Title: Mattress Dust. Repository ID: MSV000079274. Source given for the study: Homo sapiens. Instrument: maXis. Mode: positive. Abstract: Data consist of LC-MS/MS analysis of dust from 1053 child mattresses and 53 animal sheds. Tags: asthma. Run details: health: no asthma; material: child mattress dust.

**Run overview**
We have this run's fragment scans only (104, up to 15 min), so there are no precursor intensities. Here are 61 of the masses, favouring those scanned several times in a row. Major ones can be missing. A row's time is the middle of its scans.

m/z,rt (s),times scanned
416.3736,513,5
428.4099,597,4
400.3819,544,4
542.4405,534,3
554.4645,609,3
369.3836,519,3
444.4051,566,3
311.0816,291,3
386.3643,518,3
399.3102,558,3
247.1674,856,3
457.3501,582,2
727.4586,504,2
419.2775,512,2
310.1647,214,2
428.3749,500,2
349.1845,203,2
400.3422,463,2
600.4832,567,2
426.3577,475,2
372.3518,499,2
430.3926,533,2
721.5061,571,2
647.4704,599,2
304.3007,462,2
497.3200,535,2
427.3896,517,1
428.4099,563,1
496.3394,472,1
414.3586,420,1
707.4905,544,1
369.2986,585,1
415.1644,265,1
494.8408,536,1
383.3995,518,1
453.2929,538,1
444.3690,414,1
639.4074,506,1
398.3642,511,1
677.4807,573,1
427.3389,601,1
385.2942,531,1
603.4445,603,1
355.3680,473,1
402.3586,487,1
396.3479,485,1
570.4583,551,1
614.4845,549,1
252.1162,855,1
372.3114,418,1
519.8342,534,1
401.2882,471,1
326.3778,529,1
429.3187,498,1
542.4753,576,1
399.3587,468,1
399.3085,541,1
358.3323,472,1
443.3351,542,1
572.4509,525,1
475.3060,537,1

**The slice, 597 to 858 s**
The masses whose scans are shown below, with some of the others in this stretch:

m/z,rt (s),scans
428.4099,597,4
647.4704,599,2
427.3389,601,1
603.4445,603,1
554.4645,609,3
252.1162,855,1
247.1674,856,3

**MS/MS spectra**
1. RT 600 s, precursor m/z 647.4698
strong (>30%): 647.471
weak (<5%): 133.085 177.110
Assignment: C33H68NaO10+; most likely C33H68O10 as [M+Na]+. No structure assigned. This scan alone may not settle the call.
Peak formulas, by exact mass:
  647.471 C33H68NaO10+ precursor
  177.110 C8H17O4+
  133.085 C6H13O3+
Ranked candidates for C33H68O10 [M+Na]+:
  CCCCCCCCCCCCCCCOCCOCCOCCOCCOCCOCCOCCOCCOCCO (17%)
  CCCCCCCCCCCCOCC(C)OCC(C)OCC(C)OCCOCCOCCOCCOCCOCCO (7%)
  CCCCCCCCCCCCCOCCOCCOCCOCCOCCOCCOCCOCCOCCOCC (6%)
  other (70%)

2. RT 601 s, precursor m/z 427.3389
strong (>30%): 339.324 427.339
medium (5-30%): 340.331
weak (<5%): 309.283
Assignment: Tentatively 2-[2-[2-(2-pentadecoxyethoxy)ethoxy]ethoxy]ethanol, CCCCCCCCCCCCCCCOCCOCCOCCOCCO or a related isomer (C23H48O5, [M+Na]+). Likely class: Organooxygen compounds. Another ion of the same compound would help confirm this.
Peak formulas, by exact mass:
  427.339 C23H48NaO5+ precursor
  339.324 C22H43O2+

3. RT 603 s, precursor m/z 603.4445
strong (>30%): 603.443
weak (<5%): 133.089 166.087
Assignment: Tentative composition C31H64NaO9+. This scan alone may not settle the call.

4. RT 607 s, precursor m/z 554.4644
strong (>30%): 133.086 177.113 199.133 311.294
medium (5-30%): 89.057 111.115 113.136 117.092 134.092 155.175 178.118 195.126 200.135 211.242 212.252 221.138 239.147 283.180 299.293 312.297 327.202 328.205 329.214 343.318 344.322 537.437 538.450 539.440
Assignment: C29H64NO8+; most likely C29H60O8 as [M+NH4]+. No structure assigned. Likely class: Organooxygen compounds. This scan alone may not settle the call.
Peak formulas, by exact mass:
  537.437 C29H61O8+ (NH3 lost)
  327.202 C14H31O8+
  299.293 C19H39O2+
  239.147 C10H23O6+
  211.242 C15H31+
  199.133 C11H19O3+
  117.092 C6H13O2+
  111.115 C8H15+
Ranked candidates for C29H60O8 [M+NH4]+:
  CCCCCCCCCCCCCCCOCCOCCOCCOCCOCCOCCOCCO (44%)
  other (56%)

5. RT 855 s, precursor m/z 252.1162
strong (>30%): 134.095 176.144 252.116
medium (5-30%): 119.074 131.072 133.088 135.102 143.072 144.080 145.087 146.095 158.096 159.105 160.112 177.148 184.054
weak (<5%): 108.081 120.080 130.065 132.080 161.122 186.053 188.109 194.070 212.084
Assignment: Tentative formulas, best first: C12H18N3OS+ 0.34. Losses from the precursor: C5H8 to 184.054. Low-mass fragments fit 160.112 C11H14N+.

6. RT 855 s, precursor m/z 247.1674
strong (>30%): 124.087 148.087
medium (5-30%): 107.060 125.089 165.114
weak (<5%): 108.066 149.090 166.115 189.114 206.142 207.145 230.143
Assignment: Tentative composition C12H19N6+.
Peak formulas, by exact mass:
  189.114 C10H13N4+ (C2H6N2 lost)
  165.114 C8H13N4+ (C4H6N2 lost)
  148.087 C8H10N3+ (C4H9N3 lost)
  124.087 C6H10N3+
  107.060 C6H7N2+

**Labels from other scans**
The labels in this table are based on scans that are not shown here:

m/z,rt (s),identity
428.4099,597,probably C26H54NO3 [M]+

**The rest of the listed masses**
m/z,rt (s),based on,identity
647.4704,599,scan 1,probably C33H68O10 [M+Na]+
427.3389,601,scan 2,"tentatively 2-[2-[2-(2-pentadecoxyethoxy)ethoxy]ethoxy]ethanol or an isomer, C23H48O5 [M+Na]+, usually a lab contaminant"
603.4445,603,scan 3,tentatively C31H64NaO9+
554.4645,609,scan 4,probably C29H60O8 [M+NH4]+
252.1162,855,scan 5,no label
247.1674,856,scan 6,tentatively C12H19N6+